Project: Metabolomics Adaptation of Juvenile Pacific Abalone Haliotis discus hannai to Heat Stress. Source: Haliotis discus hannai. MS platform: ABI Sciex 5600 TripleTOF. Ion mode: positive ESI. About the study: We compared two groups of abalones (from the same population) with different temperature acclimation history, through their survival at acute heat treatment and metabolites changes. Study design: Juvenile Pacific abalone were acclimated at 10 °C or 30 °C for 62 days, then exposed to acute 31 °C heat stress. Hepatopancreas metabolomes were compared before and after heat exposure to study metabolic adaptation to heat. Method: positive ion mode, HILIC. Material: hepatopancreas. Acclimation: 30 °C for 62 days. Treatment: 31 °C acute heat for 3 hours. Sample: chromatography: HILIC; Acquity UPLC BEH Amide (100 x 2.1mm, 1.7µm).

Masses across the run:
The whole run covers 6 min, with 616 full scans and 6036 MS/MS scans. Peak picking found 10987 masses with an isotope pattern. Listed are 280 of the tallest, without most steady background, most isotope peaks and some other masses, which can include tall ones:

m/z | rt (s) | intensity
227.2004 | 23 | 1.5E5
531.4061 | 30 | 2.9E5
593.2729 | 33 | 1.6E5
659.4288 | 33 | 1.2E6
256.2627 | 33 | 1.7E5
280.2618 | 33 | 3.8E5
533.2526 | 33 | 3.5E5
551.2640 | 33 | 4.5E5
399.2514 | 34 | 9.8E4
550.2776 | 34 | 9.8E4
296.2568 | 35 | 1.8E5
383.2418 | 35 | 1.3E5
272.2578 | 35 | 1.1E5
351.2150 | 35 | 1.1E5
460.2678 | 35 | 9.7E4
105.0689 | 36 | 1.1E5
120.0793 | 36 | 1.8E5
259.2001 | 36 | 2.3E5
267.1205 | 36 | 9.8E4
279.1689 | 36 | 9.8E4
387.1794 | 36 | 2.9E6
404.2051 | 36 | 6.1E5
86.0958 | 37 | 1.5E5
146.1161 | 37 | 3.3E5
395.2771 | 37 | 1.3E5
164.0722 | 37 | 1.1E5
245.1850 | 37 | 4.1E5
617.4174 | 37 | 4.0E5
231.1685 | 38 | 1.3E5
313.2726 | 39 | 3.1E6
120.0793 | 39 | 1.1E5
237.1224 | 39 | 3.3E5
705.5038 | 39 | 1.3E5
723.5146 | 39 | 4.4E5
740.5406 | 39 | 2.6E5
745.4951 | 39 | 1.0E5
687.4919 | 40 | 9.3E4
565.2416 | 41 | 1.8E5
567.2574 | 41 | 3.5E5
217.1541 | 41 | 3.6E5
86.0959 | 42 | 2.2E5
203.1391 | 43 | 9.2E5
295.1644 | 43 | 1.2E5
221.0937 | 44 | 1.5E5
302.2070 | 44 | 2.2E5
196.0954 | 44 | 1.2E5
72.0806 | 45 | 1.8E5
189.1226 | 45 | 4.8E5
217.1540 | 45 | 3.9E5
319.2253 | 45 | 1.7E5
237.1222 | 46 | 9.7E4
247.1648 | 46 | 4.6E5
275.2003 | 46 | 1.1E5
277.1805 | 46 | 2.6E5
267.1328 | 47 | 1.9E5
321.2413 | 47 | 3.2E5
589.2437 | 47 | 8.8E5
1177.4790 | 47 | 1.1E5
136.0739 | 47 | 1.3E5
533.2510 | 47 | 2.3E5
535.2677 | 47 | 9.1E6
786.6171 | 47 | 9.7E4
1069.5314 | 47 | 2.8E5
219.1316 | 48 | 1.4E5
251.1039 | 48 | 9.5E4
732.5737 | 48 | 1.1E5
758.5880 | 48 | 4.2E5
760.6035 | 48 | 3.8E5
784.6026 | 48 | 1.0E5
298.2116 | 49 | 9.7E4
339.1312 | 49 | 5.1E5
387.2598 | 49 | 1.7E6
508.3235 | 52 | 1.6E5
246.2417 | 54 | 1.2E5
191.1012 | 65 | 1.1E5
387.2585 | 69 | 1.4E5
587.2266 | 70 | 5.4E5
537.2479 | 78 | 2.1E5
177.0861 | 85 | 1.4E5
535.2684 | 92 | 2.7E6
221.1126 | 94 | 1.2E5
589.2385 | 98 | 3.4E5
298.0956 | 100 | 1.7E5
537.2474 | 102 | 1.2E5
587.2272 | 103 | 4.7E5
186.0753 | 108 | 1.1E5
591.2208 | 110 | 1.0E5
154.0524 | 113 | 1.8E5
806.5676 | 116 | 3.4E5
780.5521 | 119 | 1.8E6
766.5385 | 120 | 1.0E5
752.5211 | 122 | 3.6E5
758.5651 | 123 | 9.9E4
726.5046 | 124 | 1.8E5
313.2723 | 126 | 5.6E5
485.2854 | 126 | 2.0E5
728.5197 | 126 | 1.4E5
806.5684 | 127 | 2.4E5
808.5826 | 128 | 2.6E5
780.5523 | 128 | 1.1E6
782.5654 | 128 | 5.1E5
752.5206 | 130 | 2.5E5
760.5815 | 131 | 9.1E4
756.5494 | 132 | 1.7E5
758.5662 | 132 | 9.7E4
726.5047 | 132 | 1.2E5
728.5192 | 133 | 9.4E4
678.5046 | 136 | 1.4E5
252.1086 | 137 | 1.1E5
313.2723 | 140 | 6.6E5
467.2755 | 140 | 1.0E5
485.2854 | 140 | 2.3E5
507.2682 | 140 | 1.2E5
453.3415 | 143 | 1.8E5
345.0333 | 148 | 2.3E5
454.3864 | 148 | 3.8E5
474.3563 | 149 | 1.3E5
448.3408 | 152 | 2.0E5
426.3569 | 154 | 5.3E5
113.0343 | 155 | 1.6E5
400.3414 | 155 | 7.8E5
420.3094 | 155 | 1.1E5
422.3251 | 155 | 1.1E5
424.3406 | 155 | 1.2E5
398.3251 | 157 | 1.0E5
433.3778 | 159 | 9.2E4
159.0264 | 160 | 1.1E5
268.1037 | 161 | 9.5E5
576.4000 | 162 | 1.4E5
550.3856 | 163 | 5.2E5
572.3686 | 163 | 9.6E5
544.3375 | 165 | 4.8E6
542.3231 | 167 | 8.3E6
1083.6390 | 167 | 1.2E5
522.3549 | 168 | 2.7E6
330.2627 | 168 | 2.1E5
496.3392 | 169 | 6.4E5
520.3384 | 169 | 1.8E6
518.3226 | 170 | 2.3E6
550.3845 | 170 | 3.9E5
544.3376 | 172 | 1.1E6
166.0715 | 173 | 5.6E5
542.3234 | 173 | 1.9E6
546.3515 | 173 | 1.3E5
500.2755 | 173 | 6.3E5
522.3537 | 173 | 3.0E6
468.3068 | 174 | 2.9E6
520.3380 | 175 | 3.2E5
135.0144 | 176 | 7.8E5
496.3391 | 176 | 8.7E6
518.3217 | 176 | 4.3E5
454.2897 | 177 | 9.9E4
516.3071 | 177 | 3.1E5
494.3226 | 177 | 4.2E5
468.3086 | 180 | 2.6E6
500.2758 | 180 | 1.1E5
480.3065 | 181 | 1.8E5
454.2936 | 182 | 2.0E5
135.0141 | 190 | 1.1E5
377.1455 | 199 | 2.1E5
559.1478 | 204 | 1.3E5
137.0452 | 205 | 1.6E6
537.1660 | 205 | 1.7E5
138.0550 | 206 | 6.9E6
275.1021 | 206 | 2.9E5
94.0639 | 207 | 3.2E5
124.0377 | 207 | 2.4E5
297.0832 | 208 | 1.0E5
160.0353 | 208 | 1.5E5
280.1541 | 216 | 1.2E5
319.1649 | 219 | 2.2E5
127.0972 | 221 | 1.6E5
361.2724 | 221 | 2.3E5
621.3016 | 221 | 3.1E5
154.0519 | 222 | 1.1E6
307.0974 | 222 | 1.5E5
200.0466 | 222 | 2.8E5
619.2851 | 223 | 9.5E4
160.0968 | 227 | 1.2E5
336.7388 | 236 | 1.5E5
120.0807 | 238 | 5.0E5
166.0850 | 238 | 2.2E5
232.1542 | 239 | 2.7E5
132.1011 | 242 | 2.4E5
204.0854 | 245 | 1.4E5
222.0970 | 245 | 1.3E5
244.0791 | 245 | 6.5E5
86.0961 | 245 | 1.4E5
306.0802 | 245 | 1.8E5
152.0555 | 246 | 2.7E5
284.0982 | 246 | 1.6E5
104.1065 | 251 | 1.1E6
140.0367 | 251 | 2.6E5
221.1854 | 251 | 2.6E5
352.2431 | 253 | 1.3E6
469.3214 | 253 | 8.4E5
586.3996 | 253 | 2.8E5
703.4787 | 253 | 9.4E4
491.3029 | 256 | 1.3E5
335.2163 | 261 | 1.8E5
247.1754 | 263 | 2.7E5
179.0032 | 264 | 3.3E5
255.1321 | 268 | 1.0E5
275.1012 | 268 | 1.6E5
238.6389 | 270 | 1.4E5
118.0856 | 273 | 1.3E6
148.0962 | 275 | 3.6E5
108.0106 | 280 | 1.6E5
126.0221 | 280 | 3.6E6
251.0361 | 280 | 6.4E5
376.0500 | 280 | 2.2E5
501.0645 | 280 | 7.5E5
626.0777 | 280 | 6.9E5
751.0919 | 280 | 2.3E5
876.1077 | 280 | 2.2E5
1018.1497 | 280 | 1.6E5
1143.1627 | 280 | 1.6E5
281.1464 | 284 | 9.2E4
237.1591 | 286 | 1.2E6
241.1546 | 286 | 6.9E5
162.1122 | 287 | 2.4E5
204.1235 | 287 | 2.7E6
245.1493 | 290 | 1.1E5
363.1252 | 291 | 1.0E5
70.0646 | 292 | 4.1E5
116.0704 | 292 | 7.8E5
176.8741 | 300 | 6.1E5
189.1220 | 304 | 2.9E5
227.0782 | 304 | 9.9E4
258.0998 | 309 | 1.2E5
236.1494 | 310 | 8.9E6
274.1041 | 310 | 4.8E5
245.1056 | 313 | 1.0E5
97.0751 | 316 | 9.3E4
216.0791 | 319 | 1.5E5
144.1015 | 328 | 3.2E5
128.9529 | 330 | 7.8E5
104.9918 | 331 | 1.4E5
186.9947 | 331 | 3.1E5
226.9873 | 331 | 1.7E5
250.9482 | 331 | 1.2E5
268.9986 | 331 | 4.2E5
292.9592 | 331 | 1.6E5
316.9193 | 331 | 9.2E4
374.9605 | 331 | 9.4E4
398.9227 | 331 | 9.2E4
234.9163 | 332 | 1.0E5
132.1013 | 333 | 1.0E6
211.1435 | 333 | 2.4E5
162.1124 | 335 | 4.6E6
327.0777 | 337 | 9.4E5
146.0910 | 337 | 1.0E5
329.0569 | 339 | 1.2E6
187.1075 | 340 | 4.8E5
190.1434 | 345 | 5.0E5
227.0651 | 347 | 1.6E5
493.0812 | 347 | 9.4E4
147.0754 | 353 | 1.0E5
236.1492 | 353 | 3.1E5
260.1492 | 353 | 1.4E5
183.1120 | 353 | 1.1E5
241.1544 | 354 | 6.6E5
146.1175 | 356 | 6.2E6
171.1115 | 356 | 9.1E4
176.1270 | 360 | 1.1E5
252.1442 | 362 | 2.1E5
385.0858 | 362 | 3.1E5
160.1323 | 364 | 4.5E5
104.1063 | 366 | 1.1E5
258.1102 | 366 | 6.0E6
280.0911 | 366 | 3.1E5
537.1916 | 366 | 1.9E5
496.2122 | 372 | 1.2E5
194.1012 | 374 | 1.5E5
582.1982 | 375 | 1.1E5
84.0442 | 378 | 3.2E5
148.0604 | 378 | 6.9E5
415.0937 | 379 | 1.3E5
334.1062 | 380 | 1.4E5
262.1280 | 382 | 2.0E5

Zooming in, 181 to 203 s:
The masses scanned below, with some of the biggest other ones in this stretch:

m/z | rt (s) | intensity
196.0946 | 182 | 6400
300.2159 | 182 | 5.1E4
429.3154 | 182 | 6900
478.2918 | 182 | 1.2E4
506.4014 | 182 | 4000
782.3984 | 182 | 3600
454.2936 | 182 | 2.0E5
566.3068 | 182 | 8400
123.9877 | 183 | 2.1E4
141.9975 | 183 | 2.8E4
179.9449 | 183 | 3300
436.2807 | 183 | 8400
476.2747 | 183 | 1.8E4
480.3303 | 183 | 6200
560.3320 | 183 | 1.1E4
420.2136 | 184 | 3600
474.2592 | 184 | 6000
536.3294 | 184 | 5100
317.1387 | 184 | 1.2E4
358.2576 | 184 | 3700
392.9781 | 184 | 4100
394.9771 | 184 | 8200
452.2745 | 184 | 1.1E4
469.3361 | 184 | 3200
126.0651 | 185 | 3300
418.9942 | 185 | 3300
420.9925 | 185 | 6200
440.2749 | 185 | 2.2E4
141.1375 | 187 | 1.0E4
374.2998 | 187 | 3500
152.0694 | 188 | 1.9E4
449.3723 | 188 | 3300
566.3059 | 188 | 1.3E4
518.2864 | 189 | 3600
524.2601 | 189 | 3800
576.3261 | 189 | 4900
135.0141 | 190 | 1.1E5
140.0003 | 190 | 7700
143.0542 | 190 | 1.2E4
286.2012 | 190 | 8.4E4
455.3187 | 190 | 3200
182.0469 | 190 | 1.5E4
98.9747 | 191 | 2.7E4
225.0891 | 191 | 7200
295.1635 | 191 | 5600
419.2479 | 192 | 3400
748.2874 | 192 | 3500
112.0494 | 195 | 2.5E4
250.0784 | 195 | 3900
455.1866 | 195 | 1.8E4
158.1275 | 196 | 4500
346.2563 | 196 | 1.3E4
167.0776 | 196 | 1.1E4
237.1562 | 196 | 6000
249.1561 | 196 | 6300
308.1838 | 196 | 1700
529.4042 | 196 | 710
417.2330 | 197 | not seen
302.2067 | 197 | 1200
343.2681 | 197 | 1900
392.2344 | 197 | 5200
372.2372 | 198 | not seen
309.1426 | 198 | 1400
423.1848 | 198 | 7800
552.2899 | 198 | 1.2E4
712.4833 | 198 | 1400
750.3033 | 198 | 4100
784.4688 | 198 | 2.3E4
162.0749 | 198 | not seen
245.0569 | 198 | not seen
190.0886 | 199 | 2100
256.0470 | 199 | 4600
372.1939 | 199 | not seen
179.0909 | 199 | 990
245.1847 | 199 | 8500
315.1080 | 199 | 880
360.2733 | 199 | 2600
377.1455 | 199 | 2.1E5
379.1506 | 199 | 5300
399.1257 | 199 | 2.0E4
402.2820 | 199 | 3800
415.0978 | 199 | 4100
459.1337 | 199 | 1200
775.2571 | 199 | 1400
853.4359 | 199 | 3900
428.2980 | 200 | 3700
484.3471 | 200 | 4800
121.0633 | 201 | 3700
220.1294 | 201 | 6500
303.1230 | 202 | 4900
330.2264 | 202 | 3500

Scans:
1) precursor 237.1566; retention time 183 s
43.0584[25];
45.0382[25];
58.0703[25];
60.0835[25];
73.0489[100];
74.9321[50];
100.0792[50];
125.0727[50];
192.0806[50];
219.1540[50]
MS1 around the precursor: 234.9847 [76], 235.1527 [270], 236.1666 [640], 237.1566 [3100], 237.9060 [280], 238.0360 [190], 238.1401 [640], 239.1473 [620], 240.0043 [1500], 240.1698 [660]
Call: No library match. No confident formula.

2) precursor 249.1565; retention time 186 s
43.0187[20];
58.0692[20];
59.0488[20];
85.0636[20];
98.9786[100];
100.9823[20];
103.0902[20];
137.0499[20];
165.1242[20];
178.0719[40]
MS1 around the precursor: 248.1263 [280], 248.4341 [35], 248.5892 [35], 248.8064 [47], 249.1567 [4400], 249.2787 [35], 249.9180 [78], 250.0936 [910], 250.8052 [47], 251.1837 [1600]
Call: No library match. No confident formula. Fragments with one fitting formula: 59.0488 C3H7O+, 43.0187 C2H3O+.

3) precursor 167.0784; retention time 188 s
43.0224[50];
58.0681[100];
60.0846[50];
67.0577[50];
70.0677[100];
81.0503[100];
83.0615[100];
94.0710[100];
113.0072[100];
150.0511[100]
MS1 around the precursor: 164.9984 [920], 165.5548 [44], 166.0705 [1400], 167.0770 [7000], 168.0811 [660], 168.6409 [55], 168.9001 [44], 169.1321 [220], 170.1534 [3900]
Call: Composition C6H12N2NaO2+; not identified further. Another ion of the same compound would help confirm this. Much of the strong signal is not assigned to this ion.

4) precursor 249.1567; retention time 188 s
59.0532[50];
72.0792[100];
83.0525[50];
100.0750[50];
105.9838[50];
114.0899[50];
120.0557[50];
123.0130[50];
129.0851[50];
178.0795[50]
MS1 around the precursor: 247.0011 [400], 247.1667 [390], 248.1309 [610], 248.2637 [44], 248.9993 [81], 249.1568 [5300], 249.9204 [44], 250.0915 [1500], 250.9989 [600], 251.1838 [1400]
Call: Composition C12H22N2NaO2+; not identified further. Another ion of the same compound would help confirm this. Much of the strong signal is not assigned to this ion.

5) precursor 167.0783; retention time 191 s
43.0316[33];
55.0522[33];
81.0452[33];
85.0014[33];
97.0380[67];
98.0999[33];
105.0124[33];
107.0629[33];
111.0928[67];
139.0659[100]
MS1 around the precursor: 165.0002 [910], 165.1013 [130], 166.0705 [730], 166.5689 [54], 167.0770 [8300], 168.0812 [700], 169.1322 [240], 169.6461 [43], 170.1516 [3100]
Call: Composition C6H12N2NaO2+; not identified further. Another ion of the same compound would help confirm this. Much of the strong signal is not assigned to this ion.

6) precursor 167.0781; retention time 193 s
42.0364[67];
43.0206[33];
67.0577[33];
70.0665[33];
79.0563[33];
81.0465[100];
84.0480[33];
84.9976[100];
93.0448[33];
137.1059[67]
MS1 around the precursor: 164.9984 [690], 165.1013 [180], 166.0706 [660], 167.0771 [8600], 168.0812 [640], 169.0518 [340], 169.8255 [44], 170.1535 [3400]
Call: Composition C6H12N2NaO2+; not identified further. Another ion of the same compound would help confirm this. Much of the strong signal is not assigned to this ion.

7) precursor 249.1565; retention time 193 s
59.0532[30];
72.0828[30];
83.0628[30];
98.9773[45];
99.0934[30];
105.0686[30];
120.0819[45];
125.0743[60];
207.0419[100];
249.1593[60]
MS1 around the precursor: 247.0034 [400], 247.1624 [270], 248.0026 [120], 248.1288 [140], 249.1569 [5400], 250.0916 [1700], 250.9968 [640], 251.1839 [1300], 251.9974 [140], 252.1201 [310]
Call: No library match. No confident formula. Fragments with one fitting formula: 99.0934 C5H11N2+, 72.0828 C4H10N+.

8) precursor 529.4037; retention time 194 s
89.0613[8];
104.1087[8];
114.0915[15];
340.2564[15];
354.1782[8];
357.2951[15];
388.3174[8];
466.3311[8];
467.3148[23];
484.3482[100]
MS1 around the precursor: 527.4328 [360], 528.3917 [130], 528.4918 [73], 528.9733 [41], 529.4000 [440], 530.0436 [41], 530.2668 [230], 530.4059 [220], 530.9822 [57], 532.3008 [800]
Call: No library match. No confident formula. Precursor loses C2H7N to 484.3482. Fragments with one fitting formula: 104.1087 C5H14NO+, 89.0613 C4H9O2+.

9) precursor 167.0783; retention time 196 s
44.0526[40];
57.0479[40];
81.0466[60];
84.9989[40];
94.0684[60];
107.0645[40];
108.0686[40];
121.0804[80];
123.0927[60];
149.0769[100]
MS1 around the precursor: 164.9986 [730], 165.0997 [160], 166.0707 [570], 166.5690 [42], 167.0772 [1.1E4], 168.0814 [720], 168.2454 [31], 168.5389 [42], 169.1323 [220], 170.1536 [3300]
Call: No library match. No confident formula.

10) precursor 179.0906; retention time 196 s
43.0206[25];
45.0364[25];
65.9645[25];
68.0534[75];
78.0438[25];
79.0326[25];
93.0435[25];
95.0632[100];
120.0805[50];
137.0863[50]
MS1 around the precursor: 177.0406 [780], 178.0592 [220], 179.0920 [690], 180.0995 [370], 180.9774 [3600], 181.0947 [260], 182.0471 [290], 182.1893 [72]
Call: Ion formula probably C8H11N4O+. This spectrum alone may not be enough to confirm it. Much of the strong signal is not assigned to this ion.

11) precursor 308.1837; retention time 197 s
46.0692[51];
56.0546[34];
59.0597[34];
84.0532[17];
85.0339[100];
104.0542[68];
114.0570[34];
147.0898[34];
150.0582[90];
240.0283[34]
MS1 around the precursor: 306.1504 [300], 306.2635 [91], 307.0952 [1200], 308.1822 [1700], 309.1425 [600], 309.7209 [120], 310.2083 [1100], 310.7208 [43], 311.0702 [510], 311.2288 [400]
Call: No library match. No confident formula. Fragments with one fitting formula: 114.0570 C5H8NO2+, 59.0597 C2H7N2+.

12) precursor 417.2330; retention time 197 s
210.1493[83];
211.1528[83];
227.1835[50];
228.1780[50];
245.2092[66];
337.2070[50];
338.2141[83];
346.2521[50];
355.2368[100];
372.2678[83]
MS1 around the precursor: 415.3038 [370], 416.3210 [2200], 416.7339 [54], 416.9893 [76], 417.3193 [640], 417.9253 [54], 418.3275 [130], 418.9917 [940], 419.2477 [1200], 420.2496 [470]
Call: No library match. Candidate ion formulas, none certain: C24H31F2N2O2+ 0.09.

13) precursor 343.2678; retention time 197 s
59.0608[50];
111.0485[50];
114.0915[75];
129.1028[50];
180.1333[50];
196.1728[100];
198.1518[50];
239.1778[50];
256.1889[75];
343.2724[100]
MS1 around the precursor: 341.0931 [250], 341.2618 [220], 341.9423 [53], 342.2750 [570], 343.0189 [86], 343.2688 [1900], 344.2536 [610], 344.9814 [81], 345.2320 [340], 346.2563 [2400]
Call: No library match. No confident formula. Fragments with one fitting formula: 59.0608 C2H7N2+.

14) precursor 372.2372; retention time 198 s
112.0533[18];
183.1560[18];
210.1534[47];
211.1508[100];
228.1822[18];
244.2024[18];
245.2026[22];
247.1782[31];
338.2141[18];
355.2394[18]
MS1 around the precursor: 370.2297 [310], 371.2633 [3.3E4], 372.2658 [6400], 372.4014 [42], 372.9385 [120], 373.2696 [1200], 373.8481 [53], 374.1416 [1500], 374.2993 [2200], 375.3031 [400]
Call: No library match. No confident formula.

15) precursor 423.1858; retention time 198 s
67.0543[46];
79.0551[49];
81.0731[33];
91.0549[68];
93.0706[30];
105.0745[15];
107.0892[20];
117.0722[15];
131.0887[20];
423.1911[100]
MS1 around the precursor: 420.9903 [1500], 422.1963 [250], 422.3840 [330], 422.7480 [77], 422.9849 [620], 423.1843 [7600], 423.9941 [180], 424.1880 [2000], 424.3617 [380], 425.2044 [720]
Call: Ion formula probably C19H27N4O7+. This spectrum alone may not be enough to confirm it.
Peak formulas, by exact mass: 423.1911: C19H27N4O7+ precursor; 117.0722: C9H9+; 93.0706: C7H9+; 91.0549: C7H7+; 79.0551: C6H7+; 67.0543: C5H7+

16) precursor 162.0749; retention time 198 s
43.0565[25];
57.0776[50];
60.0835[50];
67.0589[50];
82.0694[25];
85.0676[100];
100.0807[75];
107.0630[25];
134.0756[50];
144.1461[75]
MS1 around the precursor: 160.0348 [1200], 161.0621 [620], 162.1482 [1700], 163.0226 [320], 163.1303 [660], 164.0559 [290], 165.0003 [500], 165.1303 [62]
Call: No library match. No confident formula.

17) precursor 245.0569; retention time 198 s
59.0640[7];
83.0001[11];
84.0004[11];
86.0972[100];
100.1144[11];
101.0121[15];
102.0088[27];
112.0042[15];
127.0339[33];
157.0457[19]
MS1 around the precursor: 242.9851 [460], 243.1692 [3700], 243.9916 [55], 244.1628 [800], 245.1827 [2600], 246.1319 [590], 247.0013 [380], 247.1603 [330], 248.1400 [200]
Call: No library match. No confident formula. Fragments with one fitting formula: 112.0042 C4H2NO3+.

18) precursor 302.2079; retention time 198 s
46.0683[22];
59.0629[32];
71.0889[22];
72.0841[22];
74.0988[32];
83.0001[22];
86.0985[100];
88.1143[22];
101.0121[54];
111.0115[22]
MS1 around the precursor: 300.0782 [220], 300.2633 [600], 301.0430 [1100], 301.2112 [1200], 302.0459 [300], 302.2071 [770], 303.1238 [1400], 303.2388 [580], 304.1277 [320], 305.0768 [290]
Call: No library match. No confident formula. Fragments with one fitting formula: 88.1143 C5H14N+, 86.0985 C5H12N+. Possible markers: 86.0985 (leucine or isoleucine immonium).

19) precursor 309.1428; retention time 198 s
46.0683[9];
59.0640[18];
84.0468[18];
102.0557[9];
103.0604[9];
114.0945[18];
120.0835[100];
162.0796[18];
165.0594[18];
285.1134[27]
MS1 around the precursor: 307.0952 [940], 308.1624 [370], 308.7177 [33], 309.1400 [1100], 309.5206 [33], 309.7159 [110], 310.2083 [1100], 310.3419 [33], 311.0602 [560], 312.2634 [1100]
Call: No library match. No confident formula. Fragments with one fitting formula: 102.0557 C4H8NO2+.

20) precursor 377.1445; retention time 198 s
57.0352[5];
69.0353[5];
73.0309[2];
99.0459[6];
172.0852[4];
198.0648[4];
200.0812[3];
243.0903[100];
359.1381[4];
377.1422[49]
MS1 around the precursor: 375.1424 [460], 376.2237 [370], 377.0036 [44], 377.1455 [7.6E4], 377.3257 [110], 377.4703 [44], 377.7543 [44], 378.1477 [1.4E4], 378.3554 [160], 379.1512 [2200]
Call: Riboflavin, C17H20N4O6, [M+H]+, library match (level 2). SMILES Cc1cc2nc3c(=O)[nH]c(=O)nc-3n(CC(O)C(O)C(O)CO)c2cc1C. (Organoheterocyclic compounds / Pteridines and derivatives).
Peak formulas, by exact mass: 359.1381: C17H19N4O5+ (loss of H2O); 99.0459: C5H7O2+; 69.0353: C4H5O+; 57.0352: C3H5O+

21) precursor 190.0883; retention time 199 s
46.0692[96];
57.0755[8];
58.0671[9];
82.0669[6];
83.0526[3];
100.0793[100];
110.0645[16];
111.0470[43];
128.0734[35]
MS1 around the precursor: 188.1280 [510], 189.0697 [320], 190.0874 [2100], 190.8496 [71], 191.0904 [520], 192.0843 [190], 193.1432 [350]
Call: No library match. No confident formula. Fragments with one fitting formula: 82.0669 C5H8N+, 58.0671 C3H8N+.

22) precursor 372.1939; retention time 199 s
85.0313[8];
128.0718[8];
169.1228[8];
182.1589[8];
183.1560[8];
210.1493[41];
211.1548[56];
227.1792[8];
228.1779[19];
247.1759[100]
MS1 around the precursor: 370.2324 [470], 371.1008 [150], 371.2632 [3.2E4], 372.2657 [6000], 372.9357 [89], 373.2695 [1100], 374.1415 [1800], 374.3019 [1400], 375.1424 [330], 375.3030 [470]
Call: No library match. Candidate ion formulas, none certain: C17H30N3O4S+ 0.12.

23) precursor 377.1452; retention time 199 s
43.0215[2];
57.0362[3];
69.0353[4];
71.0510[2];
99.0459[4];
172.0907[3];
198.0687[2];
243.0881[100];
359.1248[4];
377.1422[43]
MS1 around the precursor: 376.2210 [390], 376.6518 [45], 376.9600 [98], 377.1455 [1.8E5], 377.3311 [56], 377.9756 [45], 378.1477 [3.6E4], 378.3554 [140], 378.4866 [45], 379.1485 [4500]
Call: [M+H]+ of Riboflavin (C17H20N4O6); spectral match. Cc1cc2c(cc1C)nc1c(=O)[nH]c(=O)nc-1n2CC(O)C(O)C(O)CO. Compound class: Pteridines and derivatives.
Peak formulas, by exact mass: 99.0459: C5H7O2+; 71.0510: C4H7O+; 69.0353: C4H5O+

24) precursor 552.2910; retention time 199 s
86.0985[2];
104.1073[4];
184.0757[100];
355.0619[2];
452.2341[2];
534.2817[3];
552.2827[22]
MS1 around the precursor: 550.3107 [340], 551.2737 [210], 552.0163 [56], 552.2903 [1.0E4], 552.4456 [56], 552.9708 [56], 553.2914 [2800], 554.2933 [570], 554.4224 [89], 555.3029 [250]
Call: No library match. Candidate ion formulas, none certain: C27H42N3O9+ 0.17.

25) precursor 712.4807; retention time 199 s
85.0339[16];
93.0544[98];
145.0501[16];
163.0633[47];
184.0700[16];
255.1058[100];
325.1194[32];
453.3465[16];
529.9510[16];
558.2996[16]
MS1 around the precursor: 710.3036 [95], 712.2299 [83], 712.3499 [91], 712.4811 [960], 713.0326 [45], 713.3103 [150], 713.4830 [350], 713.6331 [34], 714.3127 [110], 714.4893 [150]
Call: Ion formula probably C35H70NO13+.

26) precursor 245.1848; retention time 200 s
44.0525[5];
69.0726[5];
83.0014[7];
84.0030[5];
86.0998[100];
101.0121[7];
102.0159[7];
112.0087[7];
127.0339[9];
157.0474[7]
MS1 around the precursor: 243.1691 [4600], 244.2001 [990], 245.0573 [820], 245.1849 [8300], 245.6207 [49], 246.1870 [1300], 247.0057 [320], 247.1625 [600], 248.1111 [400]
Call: Ion formula probably C12H25N2O3+. Much of the strong signal is not assigned to this ion.

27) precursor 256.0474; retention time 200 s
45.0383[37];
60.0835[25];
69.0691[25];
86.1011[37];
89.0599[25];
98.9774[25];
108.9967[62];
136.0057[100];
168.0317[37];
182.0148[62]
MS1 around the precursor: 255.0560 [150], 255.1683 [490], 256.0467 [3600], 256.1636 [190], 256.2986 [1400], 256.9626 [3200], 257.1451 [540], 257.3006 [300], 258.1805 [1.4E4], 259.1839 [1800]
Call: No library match. No confident formula. Fragments with one fitting formula: 89.0599 C4H9O2+, 69.0691 C5H9+. Possible markers: 89.0599 (polyethylene glycol unit).

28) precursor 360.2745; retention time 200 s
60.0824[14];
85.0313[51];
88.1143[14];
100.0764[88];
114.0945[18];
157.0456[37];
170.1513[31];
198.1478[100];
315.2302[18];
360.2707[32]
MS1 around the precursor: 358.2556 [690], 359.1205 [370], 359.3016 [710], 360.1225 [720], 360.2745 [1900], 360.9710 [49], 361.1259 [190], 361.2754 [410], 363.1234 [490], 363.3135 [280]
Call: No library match. No confident formula. Fragments with one fitting formula: 88.1143 C5H14N+, 60.0824 C3H10N+.

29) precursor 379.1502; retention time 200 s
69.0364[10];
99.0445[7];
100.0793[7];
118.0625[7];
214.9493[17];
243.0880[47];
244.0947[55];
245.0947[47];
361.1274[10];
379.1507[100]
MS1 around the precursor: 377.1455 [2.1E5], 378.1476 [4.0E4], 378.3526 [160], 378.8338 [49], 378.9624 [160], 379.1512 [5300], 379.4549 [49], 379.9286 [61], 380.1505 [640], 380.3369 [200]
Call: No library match. Candidate ion formulas, none certain: C18H23N2O7+ 0.12.

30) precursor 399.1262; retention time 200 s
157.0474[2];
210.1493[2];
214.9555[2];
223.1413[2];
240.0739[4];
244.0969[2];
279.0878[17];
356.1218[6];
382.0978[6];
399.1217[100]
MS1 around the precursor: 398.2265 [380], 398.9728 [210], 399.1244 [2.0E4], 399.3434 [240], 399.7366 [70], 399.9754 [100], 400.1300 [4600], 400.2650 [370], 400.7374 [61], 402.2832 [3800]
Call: Comes out with scan 20, and the two masses fit one molecule, C17H20N4O6, as [M+H]+ there and [M+Na]+ here. Going by this scan only: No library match. No confident formula. Precursor loses HNCO to 356.1218.

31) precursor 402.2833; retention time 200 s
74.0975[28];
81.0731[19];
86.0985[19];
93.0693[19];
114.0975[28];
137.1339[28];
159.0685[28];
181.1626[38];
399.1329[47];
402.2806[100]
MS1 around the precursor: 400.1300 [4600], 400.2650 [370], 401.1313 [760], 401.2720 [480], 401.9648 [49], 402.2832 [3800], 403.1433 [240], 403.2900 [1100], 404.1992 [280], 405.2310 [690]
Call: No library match. No confident formula. Fragments with one fitting formula: 137.1339 C10H17+, 86.0985 C5H12N+, 74.0975 C4H12N+. Possible markers: 86.0985 (leucine or isoleucine immonium).

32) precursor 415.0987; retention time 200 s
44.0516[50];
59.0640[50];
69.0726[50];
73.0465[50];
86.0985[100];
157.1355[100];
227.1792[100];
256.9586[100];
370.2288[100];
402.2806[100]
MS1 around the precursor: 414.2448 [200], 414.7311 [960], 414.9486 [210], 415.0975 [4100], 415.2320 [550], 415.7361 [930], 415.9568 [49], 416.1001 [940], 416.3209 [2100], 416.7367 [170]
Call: Composition C17H20KN4O6+; not identified further. Another ion of the same compound would help confirm this. Much of the strong signal is not assigned to this ion.

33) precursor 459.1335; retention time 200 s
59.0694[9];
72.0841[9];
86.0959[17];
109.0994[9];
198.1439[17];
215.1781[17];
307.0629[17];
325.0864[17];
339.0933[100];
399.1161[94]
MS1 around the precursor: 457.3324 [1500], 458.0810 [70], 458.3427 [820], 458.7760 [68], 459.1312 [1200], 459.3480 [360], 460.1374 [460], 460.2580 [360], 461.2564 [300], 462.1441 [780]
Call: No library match. No confident formula. Precursor loses C2H4O2 to 399.1161. Fragments with one fitting formula: 86.0959 C5H12N+. Possible markers: 86.0959 (leucine or isoleucine immonium).

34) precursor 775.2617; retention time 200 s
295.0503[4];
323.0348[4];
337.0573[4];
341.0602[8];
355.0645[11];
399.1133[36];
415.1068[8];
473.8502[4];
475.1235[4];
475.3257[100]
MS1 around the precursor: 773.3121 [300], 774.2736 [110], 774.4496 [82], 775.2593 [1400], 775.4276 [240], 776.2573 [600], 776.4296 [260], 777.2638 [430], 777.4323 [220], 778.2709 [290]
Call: Appears at about the same time as scan 32, and the two masses fit one molecule, C17H20N4O6, as [M+K]+ there and [2M+Na]+ here. So this ion is probably C34H40N8NaO12+.

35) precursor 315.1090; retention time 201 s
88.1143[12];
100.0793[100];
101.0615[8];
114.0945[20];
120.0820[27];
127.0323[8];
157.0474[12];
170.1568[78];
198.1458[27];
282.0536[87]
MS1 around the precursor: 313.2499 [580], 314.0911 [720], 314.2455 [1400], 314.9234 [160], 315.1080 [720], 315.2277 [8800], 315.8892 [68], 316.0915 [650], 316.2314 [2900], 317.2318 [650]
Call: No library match. No confident formula. Fragments with one fitting formula: 120.0820 C8H10N+, 88.1143 C5H14N+. Possible markers: 120.0820 (phenylalanine immonium). The spectrum may be mixed.

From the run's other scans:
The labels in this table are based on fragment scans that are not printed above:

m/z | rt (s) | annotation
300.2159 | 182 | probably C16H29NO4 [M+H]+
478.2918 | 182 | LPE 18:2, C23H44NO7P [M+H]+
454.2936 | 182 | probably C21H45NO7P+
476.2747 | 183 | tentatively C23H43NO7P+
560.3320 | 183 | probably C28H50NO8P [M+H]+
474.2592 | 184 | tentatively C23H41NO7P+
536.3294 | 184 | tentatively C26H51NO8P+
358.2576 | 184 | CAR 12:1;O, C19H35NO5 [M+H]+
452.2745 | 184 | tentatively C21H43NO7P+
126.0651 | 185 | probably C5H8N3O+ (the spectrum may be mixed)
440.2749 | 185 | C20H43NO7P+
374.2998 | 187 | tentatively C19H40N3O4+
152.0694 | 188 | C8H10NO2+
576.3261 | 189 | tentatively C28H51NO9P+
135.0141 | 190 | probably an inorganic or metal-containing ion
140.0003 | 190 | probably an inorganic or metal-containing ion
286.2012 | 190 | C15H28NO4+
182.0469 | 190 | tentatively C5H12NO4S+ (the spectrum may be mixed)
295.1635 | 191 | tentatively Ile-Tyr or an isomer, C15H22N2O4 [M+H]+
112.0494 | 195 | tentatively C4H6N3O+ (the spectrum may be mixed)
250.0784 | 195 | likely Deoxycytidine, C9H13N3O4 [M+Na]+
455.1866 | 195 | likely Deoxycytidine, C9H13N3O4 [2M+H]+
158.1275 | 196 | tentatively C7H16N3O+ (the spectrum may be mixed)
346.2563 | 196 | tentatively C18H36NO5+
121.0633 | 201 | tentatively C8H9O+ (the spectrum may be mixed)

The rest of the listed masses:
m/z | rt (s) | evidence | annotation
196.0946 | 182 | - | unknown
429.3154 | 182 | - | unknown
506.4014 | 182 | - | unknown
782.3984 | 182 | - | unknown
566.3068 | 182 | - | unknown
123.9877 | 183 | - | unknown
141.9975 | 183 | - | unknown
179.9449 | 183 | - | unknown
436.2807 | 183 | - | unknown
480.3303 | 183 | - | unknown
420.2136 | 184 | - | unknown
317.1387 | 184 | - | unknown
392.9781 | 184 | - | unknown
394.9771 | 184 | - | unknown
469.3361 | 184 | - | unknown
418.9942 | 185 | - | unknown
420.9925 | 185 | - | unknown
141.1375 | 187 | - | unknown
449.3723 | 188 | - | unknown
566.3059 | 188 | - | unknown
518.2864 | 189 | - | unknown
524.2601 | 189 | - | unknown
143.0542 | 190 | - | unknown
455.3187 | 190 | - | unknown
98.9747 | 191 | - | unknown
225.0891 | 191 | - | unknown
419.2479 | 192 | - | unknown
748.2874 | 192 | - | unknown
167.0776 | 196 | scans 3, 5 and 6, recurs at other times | probably C6H12N2NaO2+ (the spectrum may be mixed) (perhaps background, or a peak's tail)
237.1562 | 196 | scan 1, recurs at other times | unknown (perhaps background, or a peak's tail)
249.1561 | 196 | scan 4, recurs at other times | probably C12H22N2NaO2+ (the spectrum may be mixed) (perhaps background, or a peak's tail)
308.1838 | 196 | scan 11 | unknown
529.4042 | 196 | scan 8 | unknown
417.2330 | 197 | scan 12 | unknown
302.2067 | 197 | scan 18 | unknown
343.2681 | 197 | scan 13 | unknown
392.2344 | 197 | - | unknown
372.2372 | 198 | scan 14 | unknown
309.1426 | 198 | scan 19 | unknown
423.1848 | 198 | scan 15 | tentatively C19H27N4O7+
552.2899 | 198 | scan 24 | unknown
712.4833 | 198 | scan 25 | tentatively C35H70NO13+
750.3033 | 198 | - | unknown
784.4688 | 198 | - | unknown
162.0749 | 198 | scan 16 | unknown
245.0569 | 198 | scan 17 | unknown
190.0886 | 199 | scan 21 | unknown
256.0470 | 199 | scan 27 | unknown
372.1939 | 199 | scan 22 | unknown
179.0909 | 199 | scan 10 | tentatively C8H11N4O+ (the spectrum may be mixed)
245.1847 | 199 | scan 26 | tentatively C12H25N2O3+ (the spectrum may be mixed)
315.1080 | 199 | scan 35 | unknown
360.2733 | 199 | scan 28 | unknown
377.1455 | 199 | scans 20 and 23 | putatively Riboflavin, C17H20N4O6 [M+H]+
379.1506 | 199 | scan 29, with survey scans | probably an isotope peak of 377.1455
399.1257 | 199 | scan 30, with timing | probably [M+Na]+ of the molecule that gives 377.1455 (putatively Riboflavin)
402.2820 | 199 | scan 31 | unknown
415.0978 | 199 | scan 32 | probably C17H20KN4O6+ (the spectrum may be mixed), which with 775.2571 fits [M+K]+ of C17H20N4O6
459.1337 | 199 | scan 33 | unknown
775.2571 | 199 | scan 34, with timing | probably [2M+Na]+ of the molecule that gives 415.0978 (C17H20N4O6)
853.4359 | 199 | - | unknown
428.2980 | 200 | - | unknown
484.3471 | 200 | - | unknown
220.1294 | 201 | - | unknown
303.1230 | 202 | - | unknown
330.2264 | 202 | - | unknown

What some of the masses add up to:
- At 199 s, 2 masses probably come from one molecule, putatively Riboflavin (C17H20N4O6): 377.1455 [M+H]+ and 399.1257 [M+Na]+.
- At 199 s, 2 masses probably come from one molecule, C17H20N4O6: 415.0978 [M+K]+ and 775.2571 [2M+Na]+.